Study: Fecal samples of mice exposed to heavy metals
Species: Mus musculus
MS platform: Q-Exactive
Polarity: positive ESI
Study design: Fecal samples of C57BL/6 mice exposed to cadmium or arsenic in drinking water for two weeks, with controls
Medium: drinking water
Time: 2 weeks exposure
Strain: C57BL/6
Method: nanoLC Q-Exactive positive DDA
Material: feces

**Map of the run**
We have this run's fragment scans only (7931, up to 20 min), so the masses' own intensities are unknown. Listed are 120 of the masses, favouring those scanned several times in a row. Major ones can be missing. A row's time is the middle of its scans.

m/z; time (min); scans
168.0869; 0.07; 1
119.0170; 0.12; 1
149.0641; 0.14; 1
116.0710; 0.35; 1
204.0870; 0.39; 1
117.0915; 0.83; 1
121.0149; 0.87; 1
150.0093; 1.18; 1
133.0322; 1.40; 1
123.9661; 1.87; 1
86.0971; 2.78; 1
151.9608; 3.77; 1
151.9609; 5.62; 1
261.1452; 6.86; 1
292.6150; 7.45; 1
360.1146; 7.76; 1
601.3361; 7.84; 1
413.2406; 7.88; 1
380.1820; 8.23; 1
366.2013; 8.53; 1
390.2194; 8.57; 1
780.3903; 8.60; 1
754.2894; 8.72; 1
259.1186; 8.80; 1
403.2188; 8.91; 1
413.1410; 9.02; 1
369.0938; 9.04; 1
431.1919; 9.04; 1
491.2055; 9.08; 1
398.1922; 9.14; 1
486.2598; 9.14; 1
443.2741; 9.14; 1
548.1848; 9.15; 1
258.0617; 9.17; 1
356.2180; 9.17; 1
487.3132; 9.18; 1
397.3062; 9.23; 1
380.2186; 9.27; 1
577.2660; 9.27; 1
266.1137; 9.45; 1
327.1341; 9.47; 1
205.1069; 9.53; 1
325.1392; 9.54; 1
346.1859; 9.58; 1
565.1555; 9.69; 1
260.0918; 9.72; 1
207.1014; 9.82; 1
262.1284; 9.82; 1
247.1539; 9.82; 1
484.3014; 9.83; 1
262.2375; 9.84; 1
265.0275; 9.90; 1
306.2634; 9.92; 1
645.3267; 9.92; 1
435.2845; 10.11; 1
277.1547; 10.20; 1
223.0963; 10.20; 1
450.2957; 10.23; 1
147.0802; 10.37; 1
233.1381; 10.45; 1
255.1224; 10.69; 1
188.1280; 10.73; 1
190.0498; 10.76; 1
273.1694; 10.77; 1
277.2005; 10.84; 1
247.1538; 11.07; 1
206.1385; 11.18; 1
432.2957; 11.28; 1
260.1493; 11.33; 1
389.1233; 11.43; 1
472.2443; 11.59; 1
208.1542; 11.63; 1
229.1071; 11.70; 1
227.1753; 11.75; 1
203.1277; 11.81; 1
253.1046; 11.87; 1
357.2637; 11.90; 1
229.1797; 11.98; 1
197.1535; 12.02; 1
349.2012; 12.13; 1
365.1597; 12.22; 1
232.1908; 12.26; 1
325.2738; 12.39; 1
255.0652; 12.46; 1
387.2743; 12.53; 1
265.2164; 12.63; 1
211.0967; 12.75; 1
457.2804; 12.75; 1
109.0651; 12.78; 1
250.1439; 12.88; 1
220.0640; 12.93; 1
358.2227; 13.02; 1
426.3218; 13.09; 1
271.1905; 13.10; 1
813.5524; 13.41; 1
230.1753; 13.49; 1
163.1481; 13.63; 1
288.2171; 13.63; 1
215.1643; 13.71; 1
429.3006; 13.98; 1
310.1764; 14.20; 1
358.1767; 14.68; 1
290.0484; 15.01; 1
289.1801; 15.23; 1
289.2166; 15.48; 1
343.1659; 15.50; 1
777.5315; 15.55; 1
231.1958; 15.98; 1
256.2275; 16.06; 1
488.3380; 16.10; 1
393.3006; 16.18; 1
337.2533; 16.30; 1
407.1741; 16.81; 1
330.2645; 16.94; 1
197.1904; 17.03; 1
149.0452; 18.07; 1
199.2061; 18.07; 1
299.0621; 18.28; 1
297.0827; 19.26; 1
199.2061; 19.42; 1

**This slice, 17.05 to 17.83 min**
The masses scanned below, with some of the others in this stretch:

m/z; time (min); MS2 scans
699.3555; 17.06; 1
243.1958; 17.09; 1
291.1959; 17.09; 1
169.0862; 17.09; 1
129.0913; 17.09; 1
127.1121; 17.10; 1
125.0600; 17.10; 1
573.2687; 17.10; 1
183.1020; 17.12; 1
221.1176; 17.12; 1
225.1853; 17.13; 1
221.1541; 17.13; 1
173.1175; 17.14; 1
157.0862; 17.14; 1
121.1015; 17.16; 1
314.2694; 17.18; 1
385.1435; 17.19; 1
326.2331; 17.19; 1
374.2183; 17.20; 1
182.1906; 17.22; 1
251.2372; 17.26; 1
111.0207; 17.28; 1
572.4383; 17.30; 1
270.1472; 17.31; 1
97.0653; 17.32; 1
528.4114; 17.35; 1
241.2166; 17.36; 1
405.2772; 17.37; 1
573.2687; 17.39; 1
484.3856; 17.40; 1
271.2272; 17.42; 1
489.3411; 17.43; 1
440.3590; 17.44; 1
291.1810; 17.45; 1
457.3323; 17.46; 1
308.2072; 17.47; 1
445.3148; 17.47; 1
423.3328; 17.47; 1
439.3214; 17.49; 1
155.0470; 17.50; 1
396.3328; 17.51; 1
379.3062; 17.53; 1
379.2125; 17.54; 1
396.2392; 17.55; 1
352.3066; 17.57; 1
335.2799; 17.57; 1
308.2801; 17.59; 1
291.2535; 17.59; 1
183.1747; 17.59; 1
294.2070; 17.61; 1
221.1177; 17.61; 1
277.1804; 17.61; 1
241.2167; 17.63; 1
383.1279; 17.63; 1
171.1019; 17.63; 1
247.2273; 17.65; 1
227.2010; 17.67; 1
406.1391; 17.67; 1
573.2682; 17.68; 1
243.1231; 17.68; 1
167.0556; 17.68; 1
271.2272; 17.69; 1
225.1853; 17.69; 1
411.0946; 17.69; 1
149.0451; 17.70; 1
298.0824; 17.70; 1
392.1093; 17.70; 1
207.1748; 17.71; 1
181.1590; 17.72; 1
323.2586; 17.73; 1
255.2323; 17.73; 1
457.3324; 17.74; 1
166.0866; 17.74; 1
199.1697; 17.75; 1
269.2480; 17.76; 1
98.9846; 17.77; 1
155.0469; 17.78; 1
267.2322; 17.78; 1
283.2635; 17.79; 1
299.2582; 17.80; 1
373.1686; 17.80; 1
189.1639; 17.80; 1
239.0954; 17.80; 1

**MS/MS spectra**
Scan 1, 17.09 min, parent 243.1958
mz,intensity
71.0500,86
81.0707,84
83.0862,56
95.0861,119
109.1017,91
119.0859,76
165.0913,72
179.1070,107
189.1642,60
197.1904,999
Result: Composition C14H27O3+; not identified further. Another ion of the same compound would help confirm this.
Peak assignments:
  197.1904: C13H25O+ (loss of CH2O2)
  189.1642: C14H21+ (loss of 3 H2O)
  119.0859: C9H11+
  109.1017: C8H13+
  95.0861: C7H11+
  83.0862: C6H11+
  81.0707: C6H9+
  71.0500: C4H7O+

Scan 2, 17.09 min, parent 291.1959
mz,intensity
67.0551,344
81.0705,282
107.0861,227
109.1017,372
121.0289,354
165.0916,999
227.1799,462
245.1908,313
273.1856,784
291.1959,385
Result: Composition C18H27O3+; not identified further.
Peak assignments:
  291.1959: C18H27O3+ (precursor)
  273.1856: C18H25O2+ (loss of H2O)
  245.1908: C17H25O+ (loss of CH2O2)
  227.1799: C17H23+ (loss of CH2O2 + H2O)
  165.0916: C10H13O2+
  121.0289: C7H5O2+
  109.1017: C8H13+
  107.0861: C8H11+
  81.0705: C6H9+
  67.0551: C5H7+

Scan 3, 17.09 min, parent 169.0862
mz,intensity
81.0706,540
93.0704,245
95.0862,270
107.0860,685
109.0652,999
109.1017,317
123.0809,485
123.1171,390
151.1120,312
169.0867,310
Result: C9H13O3+; most likely C9H12O3 as [M+H]+. No structure assigned.
Peak assignments:
  169.0867: C9H13O3+ (precursor)
  123.0809: C8H11O+ (loss of CH2O2)
  109.0652: C7H9O+ (loss of C2H4O2)
  107.0860: C8H11+ (loss of CH2O3)
  95.0862: C7H11+ (loss of C2H2O3)
  93.0704: C7H9+ (loss of C2H4O3)
  81.0706: C6H9+ (loss of C3H4O3)

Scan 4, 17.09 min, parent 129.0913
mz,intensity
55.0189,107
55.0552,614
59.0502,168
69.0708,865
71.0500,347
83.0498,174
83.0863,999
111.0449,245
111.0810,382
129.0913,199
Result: C7H13O2+; most likely C7H12O2 as [M+H]+. No structure assigned.
Peak assignments:
  129.0913: C7H13O2+ (precursor)
  111.0810: C7H11O+ (loss of H2O)
  83.0863: C6H11+ (loss of CH2O2)
  83.0498: C5H7O+ (loss of C2H6O)
  71.0500: C4H7O+ (loss of C3H6O)
  69.0708: C5H9+ (loss of C2H4O2)
  59.0502: C3H7O+ (loss of C4H6O)
  55.0552: C4H7+ (loss of C3H6O2)
  55.0189: C3H3O+ (loss of C4H10O)

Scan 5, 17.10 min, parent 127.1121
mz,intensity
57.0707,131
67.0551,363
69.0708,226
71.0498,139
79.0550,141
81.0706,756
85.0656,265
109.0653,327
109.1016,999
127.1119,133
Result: Composition C8H15O+; not identified further.
Peak assignments:
  127.1119: C8H15O+ (precursor)
  109.1016: C8H13+ (loss of H2O)
  85.0656: C5H9O+ (loss of C3H6)
  81.0706: C6H9+ (loss of C2H6O)
  79.0550: C6H7+
  71.0498: C4H7O+ (loss of C4H8)
  69.0708: C5H9+ (loss of C3H6O)
  67.0551: C5H7+ (loss of C3H8O)
  57.0707: C4H9+ (loss of C4H6O)

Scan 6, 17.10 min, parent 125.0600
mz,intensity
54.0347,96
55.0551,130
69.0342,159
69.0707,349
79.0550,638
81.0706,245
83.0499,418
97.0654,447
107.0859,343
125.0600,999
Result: Composition C7H9O2+; not identified further.
Peak assignments:
  125.0600: C7H9O2+ (precursor)
  97.0654: C6H9O+ (loss of CO)
  83.0499: C5H7O+ (loss of C2H2O)
  81.0706: C6H9+ (loss of CO2)
  79.0550: C6H7+ (loss of CH2O2)
  69.0707: C5H9+ (loss of C2O2)
  69.0342: C4H5O+ (loss of C3H4O)
  55.0551: C4H7+ (loss of C3H2O2)

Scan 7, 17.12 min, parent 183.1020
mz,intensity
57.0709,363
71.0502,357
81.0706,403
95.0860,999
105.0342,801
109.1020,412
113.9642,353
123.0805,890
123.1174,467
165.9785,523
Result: C10H15O3+; most likely C10H14O3 as [M+H]+. No structure assigned.
Peak assignments:
  123.0805: C8H11O+ (loss of C2H4O2)
  109.1020: C8H13+ (loss of C2H2O3)
  105.0342: C7H5O+
  95.0860: C7H11+ (loss of C3H4O3)
  81.0706: C6H9+
  71.0502: C4H7O+
  57.0709: C4H9+

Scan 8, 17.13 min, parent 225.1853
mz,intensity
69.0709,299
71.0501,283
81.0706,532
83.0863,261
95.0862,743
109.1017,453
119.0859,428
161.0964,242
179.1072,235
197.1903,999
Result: Composition C14H25O2+; not identified further. Likely class: Fatty Acyls.
Peak assignments:
  197.1903: C13H25O+ (loss of CO)
  119.0859: C9H11+
  109.1017: C8H13+
  95.0862: C7H11+
  83.0863: C6H11+
  81.0706: C6H9+
  71.0501: C4H7O+
  69.0709: C5H9+

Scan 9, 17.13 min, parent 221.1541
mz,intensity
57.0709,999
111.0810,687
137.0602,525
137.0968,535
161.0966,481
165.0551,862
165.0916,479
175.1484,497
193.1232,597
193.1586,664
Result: Composition C14H21O2+; not identified further.
Peak assignments:
  193.1586: C13H21O+ (loss of CO)
  193.1232: C12H17O2+ (loss of C2H4)
  175.1484: C13H19+ (loss of CH2O2)
  165.0916: C10H13O2+ (loss of C4H8)
  161.0966: C11H13O+ (loss of C3H8O)
  137.0968: C9H13O+ (loss of C5H8O)
  137.0602: C8H9O2+ (loss of C6H12)
  111.0810: C7H11O+
  57.0709: C4H9+

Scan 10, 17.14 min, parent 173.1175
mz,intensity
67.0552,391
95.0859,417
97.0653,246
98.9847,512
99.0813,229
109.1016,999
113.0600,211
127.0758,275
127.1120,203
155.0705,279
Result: C9H17O3+; most likely C9H16O3 as [M+H]+. No structure assigned.
Peak assignments:
  127.1120: C8H15O+ (loss of CH2O2)
  127.0758: C7H11O2+ (loss of C2H6O)
  113.0600: C6H9O2+ (loss of C3H8O)
  109.1016: C8H13+ (loss of CH2O2 + H2O)
  99.0813: C6H11O+ (loss of C3H6O2)
  97.0653: C6H9O+ (loss of C3H8O2)
  95.0859: C7H11+ (loss of C2H6O3)
  67.0552: C5H7+

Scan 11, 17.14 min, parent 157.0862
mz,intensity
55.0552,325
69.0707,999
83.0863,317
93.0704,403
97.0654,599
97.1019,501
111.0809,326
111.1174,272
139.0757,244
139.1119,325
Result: C8H13O3+; most likely C8H12O3 as [M+H]+. No structure assigned.
Peak assignments:
  139.0757: C8H11O2+ (loss of H2O)
  111.0809: C7H11O+ (loss of CH2O2)
  97.0654: C6H9O+ (loss of C2H4O2)
  93.0704: C7H9+ (loss of CH2O2 + H2O)
  83.0863: C6H11+ (loss of C2H2O3)
  69.0707: C5H9+ (loss of C3H4O3)
  55.0552: C4H7+

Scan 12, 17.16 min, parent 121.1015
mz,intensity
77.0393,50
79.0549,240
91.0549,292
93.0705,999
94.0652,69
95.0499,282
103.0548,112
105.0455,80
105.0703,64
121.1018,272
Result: Composition C9H13+; not identified further.
Chance of each structure for C9H14O [M+H-H2O]+:
  2-methylocta-3,5,7-trien-2-ol, C=CC=CC=CC(C)(C)O: 0.06
  nona-3,5,7-trien-2-ol, CC=CC=CC=CC(C)O: 0.06
  2,6-dimethylhept-5-en-3-yn-2-ol, CC(C)=CC#CC(C)(C)O: 0.04
  none of these: 0.84
Peak assignments:
  121.1018: C9H13+ (precursor)
  105.0703: C8H9+ (loss of CH4)
  93.0705: C7H9+ (loss of C2H4)
  91.0549: C7H7+ (loss of C2H6)
  79.0549: C6H7+ (loss of C3H6)
  77.0393: C6H5+ (loss of C3H8)

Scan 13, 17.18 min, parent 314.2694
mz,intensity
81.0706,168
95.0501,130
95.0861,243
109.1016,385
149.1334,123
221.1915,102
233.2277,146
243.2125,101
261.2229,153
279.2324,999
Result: C18H36NO3+; most likely C18H32O3 as [M+NH4]+. No structure assigned.
Peak assignments:
  279.2324: C18H31O2+ (loss of H2O + NH3)
  261.2229: C18H29O+ (loss of 2 H2O + NH3)
  243.2125: C18H27+
  233.2277: C17H29+
  221.1915: C15H25O+
  149.1334: C11H17+
  109.1016: C8H13+
  95.0861: C7H11+
  95.0501: C6H7O+
  81.0706: C6H9+

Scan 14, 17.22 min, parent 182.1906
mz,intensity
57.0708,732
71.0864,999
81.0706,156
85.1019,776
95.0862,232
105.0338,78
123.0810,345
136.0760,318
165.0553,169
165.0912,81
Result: Composition C12H24N+; not identified further.
Peak assignments:
  95.0862: C7H11+ (loss of C5H13N)
  85.1019: C6H13+ (loss of C6H11N)
  81.0706: C6H9+
  71.0864: C5H11+
  57.0708: C4H9+

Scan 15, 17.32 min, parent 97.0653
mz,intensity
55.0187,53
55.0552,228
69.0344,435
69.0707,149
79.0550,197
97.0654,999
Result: Composition C6H9O+; not identified further.
Peak assignments:
  97.0654: C6H9O+ (precursor)
  79.0550: C6H7+ (loss of H2O)
  69.0707: C5H9+ (loss of CO)
  69.0344: C4H5O+ (loss of C2H4)
  55.0552: C4H7+ (loss of C2H2O)
  55.0187: C3H3O+ (loss of C3H6)

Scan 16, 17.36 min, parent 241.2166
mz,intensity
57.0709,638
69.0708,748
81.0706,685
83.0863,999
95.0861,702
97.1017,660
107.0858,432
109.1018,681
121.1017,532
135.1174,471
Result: Composition C15H29O2+; not identified further.
Peak assignments:
  121.1017: C9H13+
  109.1018: C8H13+
  107.0858: C8H11+
  97.1017: C7H13+
  95.0861: C7H11+
  83.0863: C6H11+
  81.0706: C6H9+
  69.0708: C5H9+
  57.0709: C4H9+

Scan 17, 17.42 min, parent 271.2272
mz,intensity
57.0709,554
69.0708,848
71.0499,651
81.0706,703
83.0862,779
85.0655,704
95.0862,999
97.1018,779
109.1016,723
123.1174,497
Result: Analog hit: FA 16:1 | [M+H]+ | delta +15.9949 | +O. So [M+H]+ of C16H30O3. Likely change: an extra oxygen (hydroxylated or oxidized form). The formula is firmer than the structure.
Peak assignments:
  123.1174: C9H15+
  109.1016: C8H13+
  97.1018: C7H13+
  95.0862: C7H11+
  85.0655: C5H9O+
  83.0862: C6H11+
  81.0706: C6H9+
  71.0499: C4H7O+
  69.0708: C5H9+
  57.0709: C4H9+

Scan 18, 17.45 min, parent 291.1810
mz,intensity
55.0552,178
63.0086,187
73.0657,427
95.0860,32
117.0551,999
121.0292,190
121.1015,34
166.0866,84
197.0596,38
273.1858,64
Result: C14H27O6+; most likely C14H26O6 as [M+H]+. No structure assigned.
Chance of each structure for C14H26O6 [M+H]+:
  CC(OC(=O)OC(C)(C)C)C(C)OC(=O)OC(C)(C)C: 0.08
  CC(C)COC(=O)OC(C)C(C)OC(=O)OCC(C)C: 0.04
  butan-2-yl 3-butan-2-yloxycarbonyloxybutan-2-yl carbonate, CCC(C)OC(=O)OC(C)C(C)OC(=O)OC(C)CC: 0.04
  none of these: 0.84
Peak assignments:
  121.0292: C7H5O2+
  117.0551: C5H9O3+
  73.0657: C4H9O+
  63.0086: CH3O3+
  55.0552: C4H7+

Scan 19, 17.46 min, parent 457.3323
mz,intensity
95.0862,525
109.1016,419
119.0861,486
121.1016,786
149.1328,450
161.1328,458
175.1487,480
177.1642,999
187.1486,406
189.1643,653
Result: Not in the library, but it fragments like Betulonic acid (C=C(C)C1CCC2(C(=O)O)CCC3(C)C(CCC4C5(C)CCC(=O)C(C)(C)C5CCC43C)C12) offset by +1.9793 = +O -CH2. That gives C29H44O4 ([M+H]+). Treat the relationship as a lead only.
Peak assignments:
  189.1643: C14H21+
  187.1486: C14H19+
  177.1642: C13H21+
  175.1487: C13H19+
  161.1328: C12H17+
  149.1328: C11H17+
  121.1016: C9H13+
  119.0861: C9H11+
  109.1016: C8H13+
  95.0862: C7H11+

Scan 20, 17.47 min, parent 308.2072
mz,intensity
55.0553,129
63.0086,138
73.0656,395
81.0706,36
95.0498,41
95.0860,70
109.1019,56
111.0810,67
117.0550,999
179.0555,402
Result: Comes out with scan 18, and together they fit one molecule, C14H26O6, as [M+H]+ there and [M+NH4]+ here. So this ion is probably C14H30NO6+.
Chance of each structure for C14H26O6 [M+NH4]+:
  CC(OC(=O)OC(C)(C)C)C(C)OC(=O)OC(C)(C)C: 0.11
  CC(C)(C)OC(=O)OCCCCOC(=O)OC(C)(C)C (in silico): 0.08
  butan-2-yl 3-butan-2-yloxycarbonyloxybutan-2-yl carbonate, CCC(C)OC(=O)OC(C)C(C)OC(=O)OC(C)CC: 0.04
  none of these: 0.77
Peak assignments:
  179.0555: C6H11O6+
  117.0550: C5H9O3+
  111.0810: C7H11O+
  109.1019: C8H13+
  95.0860: C7H11+
  95.0498: C6H7O+
  73.0656: C4H9O+
  63.0086: CH3O3+
  55.0553: C4H7+

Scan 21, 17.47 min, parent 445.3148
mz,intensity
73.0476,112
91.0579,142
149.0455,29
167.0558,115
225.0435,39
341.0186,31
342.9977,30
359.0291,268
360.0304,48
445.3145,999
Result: Reads as siloxane background ion.

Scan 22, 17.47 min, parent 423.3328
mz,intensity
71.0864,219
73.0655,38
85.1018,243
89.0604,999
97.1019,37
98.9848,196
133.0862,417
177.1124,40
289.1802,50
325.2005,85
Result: Tentatively CCCCCCCCCCOCCOCCOCCOCCOCCOCCO or a related isomer (C22H46O7, [M+H]+). Likely class: Organooxygen compounds.
Peak assignments:
  133.0862: C6H13O3+
  89.0604: C4H9O2+
  85.1018: C6H13+
  71.0864: C5H11+

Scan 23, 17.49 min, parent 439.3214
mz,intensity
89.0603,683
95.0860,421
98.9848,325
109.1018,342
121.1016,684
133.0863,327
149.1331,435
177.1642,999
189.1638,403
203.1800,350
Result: Composition C29H43O3+; not identified further.
Peak assignments:
  203.1800: C15H23+
  189.1638: C14H21+
  177.1642: C13H21+
  149.1331: C11H17+
  121.1016: C9H13+
  109.1018: C8H13+
  95.0860: C7H11+

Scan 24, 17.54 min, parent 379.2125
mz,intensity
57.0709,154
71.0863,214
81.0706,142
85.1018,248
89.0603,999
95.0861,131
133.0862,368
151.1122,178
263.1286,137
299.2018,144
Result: Composition C21H31O6+; not identified further. Another ion of the same compound would help confirm this.
Peak assignments:
  299.2018: C20H27O2+ (loss of CH4O4)
  263.1286: C15H19O4+
  151.1122: C10H15O+
  95.0861: C7H11+
  85.1018: C6H13+
  81.0706: C6H9+
  71.0863: C5H11+
  57.0709: C4H9+

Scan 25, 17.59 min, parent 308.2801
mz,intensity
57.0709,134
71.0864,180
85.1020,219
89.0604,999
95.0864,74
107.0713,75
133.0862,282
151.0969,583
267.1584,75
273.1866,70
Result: Tentatively 2-[2-(2-decoxyethoxy)ethoxy]ethanol, CCCCCCCCCCOCCOCCOCCO or a related isomer (C16H34O4, [M+NH4]+). Likely class: Organooxygen compounds.
Peak assignments:
  151.0969: C6H15O4+
  107.0713: C4H11O3+
  95.0864: C7H11+
  85.1020: C6H13+
  71.0864: C5H11+
  57.0709: C4H9+

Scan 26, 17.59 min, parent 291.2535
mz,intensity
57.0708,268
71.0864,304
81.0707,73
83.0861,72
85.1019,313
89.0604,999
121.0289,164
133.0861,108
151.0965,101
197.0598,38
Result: Comes out with scan 25, and together they fit one molecule, C16H34O4, as [M+NH4]+ there and [M+H]+ here. So this ion is probably C16H35O4+.
Chance of each structure for C16H34O4 [M+H]+:
  2-[2-(2-decoxyethoxy)ethoxy]ethanol, CCCCCCCCCCOCCOCCOCCO: 0.52
  2-[2-(2-decan-2-yloxyethoxy)ethoxy]ethanol, CCCCCCCCC(C)OCCOCCOCCO: 0.04
  none of these: 0.44
Peak assignments:
  151.0965: C6H15O4+
  85.1019: C6H13+
  83.0861: C6H11+
  81.0707: C6H9+
  71.0864: C5H11+
  57.0708: C4H9+

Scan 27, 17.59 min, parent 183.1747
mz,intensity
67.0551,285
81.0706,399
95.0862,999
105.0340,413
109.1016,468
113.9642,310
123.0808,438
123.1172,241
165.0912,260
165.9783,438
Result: C12H23O+; most likely C12H22O as [M+H]+. No structure assigned.
Peak assignments:
  123.1172: C9H15+ (loss of C3H8O)
  109.1016: C8H13+ (loss of C4H10O)
  95.0862: C7H11+ (loss of C5H12O)
  81.0706: C6H9+
  67.0551: C5H7+

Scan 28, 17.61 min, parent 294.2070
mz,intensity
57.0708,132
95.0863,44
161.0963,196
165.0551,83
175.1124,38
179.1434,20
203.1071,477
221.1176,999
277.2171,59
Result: Composition C17H28NO3+; not identified further. Likely class: Benzene and substituted derivatives.
Peak assignments:
  221.1176: C13H17O3+ (loss of C4H11N)
  165.0551: C9H9O3+
  161.0963: C11H13O+
  95.0863: C7H11+
  57.0708: C4H9+

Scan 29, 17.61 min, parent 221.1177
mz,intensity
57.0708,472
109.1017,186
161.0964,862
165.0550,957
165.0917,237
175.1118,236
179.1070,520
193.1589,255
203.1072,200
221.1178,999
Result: Composition C13H17O3+; not identified further.
Peak assignments:
  221.1178: C13H17O3+ (precursor)
  203.1072: C13H15O2+ (loss of H2O)
  179.1070: C11H15O2+ (loss of C2H2O)
  175.1118: C12H15O+ (loss of CH2O2)
  165.0917: C10H13O2+ (loss of C3H4O)
  165.0550: C9H9O3+ (loss of C4H8)
  161.0964: C11H13O+ (loss of C2H4O2)
  109.1017: C8H13+
  57.0708: C4H9+

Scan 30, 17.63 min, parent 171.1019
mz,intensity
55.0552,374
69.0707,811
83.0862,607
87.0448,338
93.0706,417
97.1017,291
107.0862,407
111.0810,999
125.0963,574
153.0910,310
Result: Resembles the [M+H]+ spectrum of 6-[(2Z)-pent-2-en-1-yl]oxan-2-one (CCC=CCC1CCCC(=O)O1, m/z 169.1223); the precursor differs by +O -CH2. That gives C9H14O3 ([M+H]+). The scaffold is a hypothesis.
Peak assignments:
  153.0910: C9H13O2+ (loss of H2O)
  125.0963: C8H13O+ (loss of CH2O2)
  111.0810: C7H11O+ (loss of C2H4O2)
  107.0862: C8H11+ (loss of CH2O2 + H2O)
  97.1017: C7H13+ (loss of C2H2O3)
  93.0706: C7H9+ (loss of C2H6O3)
  87.0448: C4H7O2+ (loss of C5H8O)
  83.0862: C6H11+ (loss of C3H4O3)
  69.0707: C5H9+
  55.0552: C4H7+

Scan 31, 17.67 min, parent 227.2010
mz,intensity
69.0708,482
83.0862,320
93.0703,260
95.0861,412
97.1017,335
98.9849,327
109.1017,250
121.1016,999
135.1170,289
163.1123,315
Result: C14H27O2+; most likely C14H26O2 as [M+H]+. No structure assigned. Likely class: Fatty Acyls.
Peak assignments:
  121.1016: C9H13+
  109.1017: C8H13+
  97.1017: C7H13+
  95.0861: C7H11+
  93.0703: C7H9+
  83.0862: C6H11+
  69.0708: C5H9+

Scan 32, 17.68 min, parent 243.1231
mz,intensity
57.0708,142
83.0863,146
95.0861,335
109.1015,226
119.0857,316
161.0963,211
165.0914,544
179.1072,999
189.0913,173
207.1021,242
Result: C12H19O5+ fits the precursor's mass; [M+H]+ of C12H18O5. Structure not assigned.
Peak assignments:
  207.1021: C12H15O3+ (loss of 2 H2O)
  189.0913: C12H13O2+ (loss of 3 H2O)
  179.1072: C11H15O2+ (loss of CH2O2 + H2O)
  165.0914: C10H13O2+ (loss of C2H6O3)
  161.0963: C11H13O+
  119.0857: C9H11+
  109.1015: C8H13+
  95.0861: C7H11+
  83.0863: C6H11+
  57.0708: C4H9+

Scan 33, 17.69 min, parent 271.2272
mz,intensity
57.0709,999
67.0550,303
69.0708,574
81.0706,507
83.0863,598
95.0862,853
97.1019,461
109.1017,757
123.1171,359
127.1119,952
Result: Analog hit: 9,10-Dihydroxystearic acid | CCCCCCCCC(O)C(O)CCCCCCCC(=O)O | [M+H-H2O]+ | delta -28.0313 | -C2H4. That gives C16H31O3+. The formula is firmer than the structure.
Peak assignments:
  127.1119: C8H15O+
  123.1171: C9H15+
  109.1017: C8H13+
  97.1019: C7H13+
  95.0862: C7H11+
  83.0863: C6H11+
  81.0706: C6H9+
  69.0708: C5H9+
  67.0550: C5H7+
  57.0709: C4H9+

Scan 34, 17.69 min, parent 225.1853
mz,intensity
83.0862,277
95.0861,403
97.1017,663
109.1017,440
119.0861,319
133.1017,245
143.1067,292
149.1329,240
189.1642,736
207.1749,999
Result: Composition C14H25O2+; not identified further.
Peak assignments:
  207.1749: C14H23O+ (loss of H2O)
  189.1642: C14H21+ (loss of 2 H2O)
  149.1329: C11H17+ (loss of C3H8O2)
  143.1067: C8H15O2+ (loss of C6H10)
  119.0861: C9H11+
  109.1017: C8H13+
  97.1017: C7H13+
  95.0861: C7H11+
  83.0862: C6H11+

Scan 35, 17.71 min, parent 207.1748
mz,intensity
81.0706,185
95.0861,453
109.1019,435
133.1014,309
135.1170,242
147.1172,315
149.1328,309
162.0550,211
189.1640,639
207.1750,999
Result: Composition C14H23O+; not identified further.
Peak assignments:
  207.1750: C14H23O+ (precursor)
  189.1640: C14H21+ (loss of H2O)
  149.1328: C11H17+ (loss of C3H6O)
  147.1172: C11H15+ (loss of C3H8O)
  135.1170: C10H15+ (loss of C4H8O)
  133.1014: C10H13+ (loss of C4H10O)
  109.1019: C8H13+ (loss of C6H10O)
  95.0861: C7H11+
  81.0706: C6H9+

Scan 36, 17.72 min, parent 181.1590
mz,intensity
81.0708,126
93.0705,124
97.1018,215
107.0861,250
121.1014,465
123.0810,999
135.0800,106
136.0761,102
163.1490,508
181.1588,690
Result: Composition C12H21O+; not identified further.
Peak assignments:
  181.1588: C12H21O+ (precursor)
  163.1490: C12H19+ (loss of H2O)
  123.0810: C8H11O+ (loss of C4H10)
  121.1014: C9H13+ (loss of C3H8O)
  107.0861: C8H11+ (loss of C4H10O)
  97.1018: C7H13+ (loss of C5H8O)
  93.0705: C7H9+ (loss of C5H12O)
  81.0708: C6H9+

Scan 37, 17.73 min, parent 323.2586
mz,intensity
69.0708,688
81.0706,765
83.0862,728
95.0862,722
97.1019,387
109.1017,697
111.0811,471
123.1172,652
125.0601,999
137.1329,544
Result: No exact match. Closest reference: FA 18:1 ([M+H-H2O]+ 265.2526), shifted by +58.0055 (+C2H2O2). That gives C20H35O3+. The scaffold is a hypothesis.
Peak assignments:
  137.1329: C10H17+
  125.0601: C7H9O2+
  123.1172: C9H15+
  111.0811: C7H11O+
  109.1017: C8H13+
  97.1019: C7H13+
  95.0862: C7H11+
  83.0862: C6H11+
  81.0706: C6H9+
  69.0708: C5H9+

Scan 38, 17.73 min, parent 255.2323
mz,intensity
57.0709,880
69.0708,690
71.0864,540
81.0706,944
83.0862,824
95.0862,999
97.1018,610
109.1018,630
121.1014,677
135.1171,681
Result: Composition C16H31O2+; not identified further. Likely class: Fatty Acyls.
Peak assignments:
  135.1171: C10H15+
  121.1014: C9H13+
  109.1018: C8H13+
  97.1018: C7H13+
  95.0862: C7H11+
  83.0862: C6H11+
  81.0706: C6H9+
  71.0864: C5H11+
  69.0708: C5H9+
  57.0709: C4H9+

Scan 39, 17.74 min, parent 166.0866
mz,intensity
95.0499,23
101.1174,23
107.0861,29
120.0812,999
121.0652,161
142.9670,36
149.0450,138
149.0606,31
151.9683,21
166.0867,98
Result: Composition C9H12NO2+; not identified further.
Peak assignments:
  166.0867: C9H12NO2+ (precursor)
  121.0652: C8H9O+ (loss of CH3NO)
  120.0812: C8H10N+ (loss of CH2O2)

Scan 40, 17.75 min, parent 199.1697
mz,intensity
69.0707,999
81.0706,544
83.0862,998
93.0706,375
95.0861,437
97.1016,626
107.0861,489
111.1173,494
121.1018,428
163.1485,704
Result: C12H23O2+; most likely C12H22O2 as [M+H]+. No structure assigned.
Chance of each structure for C12H22O2 [M+H]+:
  5-Dodecanolide, CCCCCCCC1CCCC(=O)O1: 0.06
  oct-7-enyl 2-methylpropanoate, C=CCCCCCCOC(=O)C(C)C: 0.04
  none of these: 0.90
Peak assignments:
  163.1485: C12H19+ (loss of 2 H2O)
  121.1018: C9H13+
  111.1173: C8H15+ (loss of C4H8O2)
  107.0861: C8H11+
  97.1016: C7H13+
  95.0861: C7H11+
  93.0706: C7H9+
  83.0862: C6H11+
  81.0706: C6H9+
  69.0707: C5H9+

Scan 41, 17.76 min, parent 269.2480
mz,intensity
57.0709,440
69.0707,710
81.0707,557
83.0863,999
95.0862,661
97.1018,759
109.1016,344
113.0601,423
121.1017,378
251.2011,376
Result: Composition C17H33O2+; not identified further.
Peak assignments:
  121.1017: C9H13+
  113.0601: C6H9O2+
  109.1016: C8H13+
  97.1018: C7H13+
  95.0862: C7H11+
  83.0863: C6H11+
  81.0707: C6H9+
  69.0707: C5H9+
  57.0709: C4H9+

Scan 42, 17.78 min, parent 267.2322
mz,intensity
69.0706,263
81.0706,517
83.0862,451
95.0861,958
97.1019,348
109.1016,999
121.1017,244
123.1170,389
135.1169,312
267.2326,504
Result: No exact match. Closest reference: FA 18:1 ([M+H]+ 283.2632), shifted by -16.0313 (-CH4). Likely C17H30O2, observed as [M+H]+. The formula is firmer than the structure.
Peak assignments:
  267.2326: C17H31O2+ (precursor)
  135.1169: C10H15+
  123.1170: C9H15+
  121.1017: C9H13+
  109.1016: C8H13+
  97.1019: C7H13+
  95.0861: C7H11+
  83.0862: C6H11+
  81.0706: C6H9+
  69.0706: C5H9+

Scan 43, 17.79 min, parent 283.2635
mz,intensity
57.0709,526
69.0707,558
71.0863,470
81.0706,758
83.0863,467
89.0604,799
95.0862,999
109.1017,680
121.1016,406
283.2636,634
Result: Composition C18H35O2+; not identified further.
Peak assignments:
  283.2636: C18H35O2+ (precursor)
  121.1016: C9H13+
  109.1017: C8H13+
  95.0862: C7H11+
  83.0863: C6H11+
  81.0706: C6H9+
  71.0863: C5H11+
  69.0707: C5H9+
  57.0709: C4H9+

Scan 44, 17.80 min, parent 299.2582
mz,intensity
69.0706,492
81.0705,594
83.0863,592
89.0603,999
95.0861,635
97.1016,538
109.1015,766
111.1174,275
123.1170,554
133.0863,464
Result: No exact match. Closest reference: FOH 18:2 ([M+H]+ 267.2682), shifted by +31.9898 (+O2). So [M+H]+ of C18H34O3. The link is tentative.
Peak assignments:
  123.1170: C9H15+
  111.1174: C8H15+
  109.1015: C8H13+
  97.1016: C7H13+
  95.0861: C7H11+
  83.0863: C6H11+
  81.0705: C6H9+
  69.0706: C5H9+

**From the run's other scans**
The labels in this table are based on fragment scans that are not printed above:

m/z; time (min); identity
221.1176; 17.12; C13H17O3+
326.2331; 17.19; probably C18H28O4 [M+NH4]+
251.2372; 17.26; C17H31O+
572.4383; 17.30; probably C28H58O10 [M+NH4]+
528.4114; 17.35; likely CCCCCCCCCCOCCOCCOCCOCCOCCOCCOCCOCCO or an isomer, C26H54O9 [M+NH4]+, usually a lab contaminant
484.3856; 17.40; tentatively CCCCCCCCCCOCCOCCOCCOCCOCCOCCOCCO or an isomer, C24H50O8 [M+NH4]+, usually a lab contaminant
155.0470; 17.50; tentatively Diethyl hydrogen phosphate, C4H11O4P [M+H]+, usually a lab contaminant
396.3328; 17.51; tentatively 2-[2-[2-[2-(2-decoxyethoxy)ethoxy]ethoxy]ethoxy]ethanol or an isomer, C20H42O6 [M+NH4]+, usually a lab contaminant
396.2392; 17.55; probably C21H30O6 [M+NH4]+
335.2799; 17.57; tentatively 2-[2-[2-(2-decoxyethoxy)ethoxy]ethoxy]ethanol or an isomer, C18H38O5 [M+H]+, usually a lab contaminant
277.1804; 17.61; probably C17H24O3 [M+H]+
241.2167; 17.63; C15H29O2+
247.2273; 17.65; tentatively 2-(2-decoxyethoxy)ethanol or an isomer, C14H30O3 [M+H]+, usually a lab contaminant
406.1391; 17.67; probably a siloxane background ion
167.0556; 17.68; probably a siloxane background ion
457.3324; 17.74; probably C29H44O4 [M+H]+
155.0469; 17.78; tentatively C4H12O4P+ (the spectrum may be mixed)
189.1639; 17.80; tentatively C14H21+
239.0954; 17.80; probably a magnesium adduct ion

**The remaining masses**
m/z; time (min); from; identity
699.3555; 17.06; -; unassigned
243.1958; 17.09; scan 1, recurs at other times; probably C14H27O3+ (perhaps background, or a peak's tail)
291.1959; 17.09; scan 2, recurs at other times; C18H27O3+ (perhaps background, or a peak's tail)
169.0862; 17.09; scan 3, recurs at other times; probably C9H12O3 [M+H]+ (perhaps background, or a peak's tail)
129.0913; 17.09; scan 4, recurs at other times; probably C7H12O2 [M+H]+ (perhaps background, or a peak's tail)
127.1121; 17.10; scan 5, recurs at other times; C8H15O+ (perhaps background, or a peak's tail)
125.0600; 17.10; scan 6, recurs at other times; C7H9O2+ (perhaps background, or a peak's tail)
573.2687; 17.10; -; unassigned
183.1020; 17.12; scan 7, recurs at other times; probably C10H14O3 [M+H]+ (perhaps background, or a peak's tail)
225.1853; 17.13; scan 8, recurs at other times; C14H25O2+ (perhaps background, or a peak's tail)
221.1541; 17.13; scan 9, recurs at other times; C14H21O2+ (perhaps background, or a peak's tail)
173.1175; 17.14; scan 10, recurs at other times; probably C9H16O3 [M+H]+ (perhaps background, or a peak's tail)
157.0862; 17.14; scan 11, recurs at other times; probably C8H12O3 [M+H]+ (perhaps background, or a peak's tail)
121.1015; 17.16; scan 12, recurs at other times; C9H13+ (perhaps background, or a peak's tail)
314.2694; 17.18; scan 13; probably C18H32O3 [M+NH4]+
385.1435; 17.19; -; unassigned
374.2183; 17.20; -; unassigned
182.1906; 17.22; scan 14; C12H24N+
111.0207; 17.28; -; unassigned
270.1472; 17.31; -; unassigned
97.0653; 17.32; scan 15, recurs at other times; C6H9O+ (perhaps background, or a peak's tail)
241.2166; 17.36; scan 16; C15H29O2+
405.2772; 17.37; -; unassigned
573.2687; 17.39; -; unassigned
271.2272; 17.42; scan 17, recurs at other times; probably C16H30O3 [M+H]+ (perhaps background, or a peak's tail)
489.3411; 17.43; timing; probably [M+Na]+ of the molecule that gives 484.3856 (tentatively CCCCCCCCCCOCCOCCOCCOCCOCCOCCOCCO or an isomer), usually a lab contaminant
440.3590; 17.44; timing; probably [M+NH4]+ of the molecule that gives 423.3328 (tentatively CCCCCCCCCCOCCOCCOCCOCCOCCOCCO or an isomer), usually a lab contaminant
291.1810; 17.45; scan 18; probably C14H26O6 [M+H]+
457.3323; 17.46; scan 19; probably C29H44O4 [M+H]+
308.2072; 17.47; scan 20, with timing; probably [M+NH4]+ of the molecule that gives 291.1810 (C14H26O6)
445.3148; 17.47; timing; probably [M+Na]+ of the molecule that gives 423.3328 (tentatively CCCCCCCCCCOCCOCCOCCOCCOCCOCCO or an isomer), usually a lab contaminant
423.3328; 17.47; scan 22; tentatively CCCCCCCCCCOCCOCCOCCOCCOCCOCCO or an isomer, C22H46O7 [M+H]+, usually a lab contaminant
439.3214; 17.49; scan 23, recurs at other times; C29H43O3+ (perhaps background, or a peak's tail)
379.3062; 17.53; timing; probably [M+H]+ of the molecule that gives 396.3328 (C20H42O6), usually a lab contaminant
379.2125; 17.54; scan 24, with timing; probably [M+H]+ of the molecule that gives 396.2392 (C21H30O6)
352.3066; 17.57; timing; probably [M+NH4]+ of the molecule that gives 335.2799 (C18H38O5), usually a lab contaminant
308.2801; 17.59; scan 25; tentatively 2-[2-(2-decoxyethoxy)ethoxy]ethanol or an isomer, C16H34O4 [M+NH4]+, usually a lab contaminant
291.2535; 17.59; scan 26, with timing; probably [M+H]+ of the molecule that gives 308.2801 (tentatively 2-[2-(2-decoxyethoxy)ethoxy]ethanol or an isomer), usually a lab contaminant
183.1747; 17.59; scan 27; probably C12H22O [M+H]+
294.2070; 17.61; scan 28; C17H28NO3+
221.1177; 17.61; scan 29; C13H17O3+
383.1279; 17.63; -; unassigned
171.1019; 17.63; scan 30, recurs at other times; probably C9H14O3 [M+H]+ (perhaps background, or a peak's tail)
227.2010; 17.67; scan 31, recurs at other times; probably C14H26O2 [M+H]+ (perhaps background, or a peak's tail)
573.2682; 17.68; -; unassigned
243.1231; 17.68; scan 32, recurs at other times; probably C12H18O5 [M+H]+ (perhaps background, or a peak's tail)
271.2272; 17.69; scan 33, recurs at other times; C16H31O3+ (perhaps background, or a peak's tail)
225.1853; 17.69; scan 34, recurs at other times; C14H25O2+ (perhaps background, or a peak's tail)
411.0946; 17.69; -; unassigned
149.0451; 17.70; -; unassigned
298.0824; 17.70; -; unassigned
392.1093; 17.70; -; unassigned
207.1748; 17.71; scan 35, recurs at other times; C14H23O+ (perhaps background, or a peak's tail)
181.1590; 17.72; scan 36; C12H21O+
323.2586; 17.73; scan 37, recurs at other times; C20H35O3+ (perhaps background, or a peak's tail)
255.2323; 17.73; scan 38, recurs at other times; C16H31O2+ (perhaps background, or a peak's tail)
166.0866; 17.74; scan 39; C9H12NO2+
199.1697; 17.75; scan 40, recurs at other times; probably C12H22O2 [M+H]+ (perhaps background, or a peak's tail)
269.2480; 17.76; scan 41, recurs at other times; C17H33O2+ (perhaps background, or a peak's tail)
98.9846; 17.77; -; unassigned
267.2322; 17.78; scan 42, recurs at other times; probably C17H30O2 [M+H]+ (perhaps background, or a peak's tail)
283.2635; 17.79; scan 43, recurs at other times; C18H35O2+ (perhaps background, or a peak's tail)
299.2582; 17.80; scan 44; probably C18H34O3 [M+H]+
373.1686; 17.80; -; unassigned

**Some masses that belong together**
- At 17.40 min, 2 masses probably come from one molecule, tentatively CCCCCCCCCCOCCOCCOCCOCCOCCOCCOCCO or an isomer (C24H50O8), usually a lab contaminant: 484.3856 [M+NH4]+ and 489.3411 [M+Na]+.
- At 17.45 min, 2 masses probably come from one molecule, C14H26O6: 291.1810 [M+H]+ and 308.2072 [M+NH4]+.
- At 17.47 min, 3 masses probably come from one molecule, tentatively CCCCCCCCCCOCCOCCOCCOCCOCCOCCO or an isomer (C22H46O7), usually a lab contaminant: 423.3328 [M+H]+, 445.3148 [M+Na]+ and 440.3590 [M+NH4]+.
- At 17.51 min, 2 masses probably come from one molecule, tentatively 2-[2-[2-[2-(2-decoxyethoxy)ethoxy]ethoxy]ethoxy]ethanol or an isomer (C20H42O6), usually a lab contaminant: 396.3328 [M+NH4]+ and 379.3062 [M+H]+.
- At 17.55 min, 2 masses probably come from one molecule, C21H30O6: 396.2392 [M+NH4]+ and 379.2125 [M+H]+.
- At 17.57 min, 2 masses probably come from one molecule, tentatively 2-[2-[2-(2-decoxyethoxy)ethoxy]ethoxy]ethanol or an isomer (C18H38O5), usually a lab contaminant: 335.2799 [M+H]+ and 352.3066 [M+NH4]+.
- At 17.59 min, 2 masses probably come from one molecule, tentatively 2-[2-(2-decoxyethoxy)ethoxy]ethanol or an isomer (C16H34O4), usually a lab contaminant: 308.2801 [M+NH4]+ and 291.2535 [M+H]+.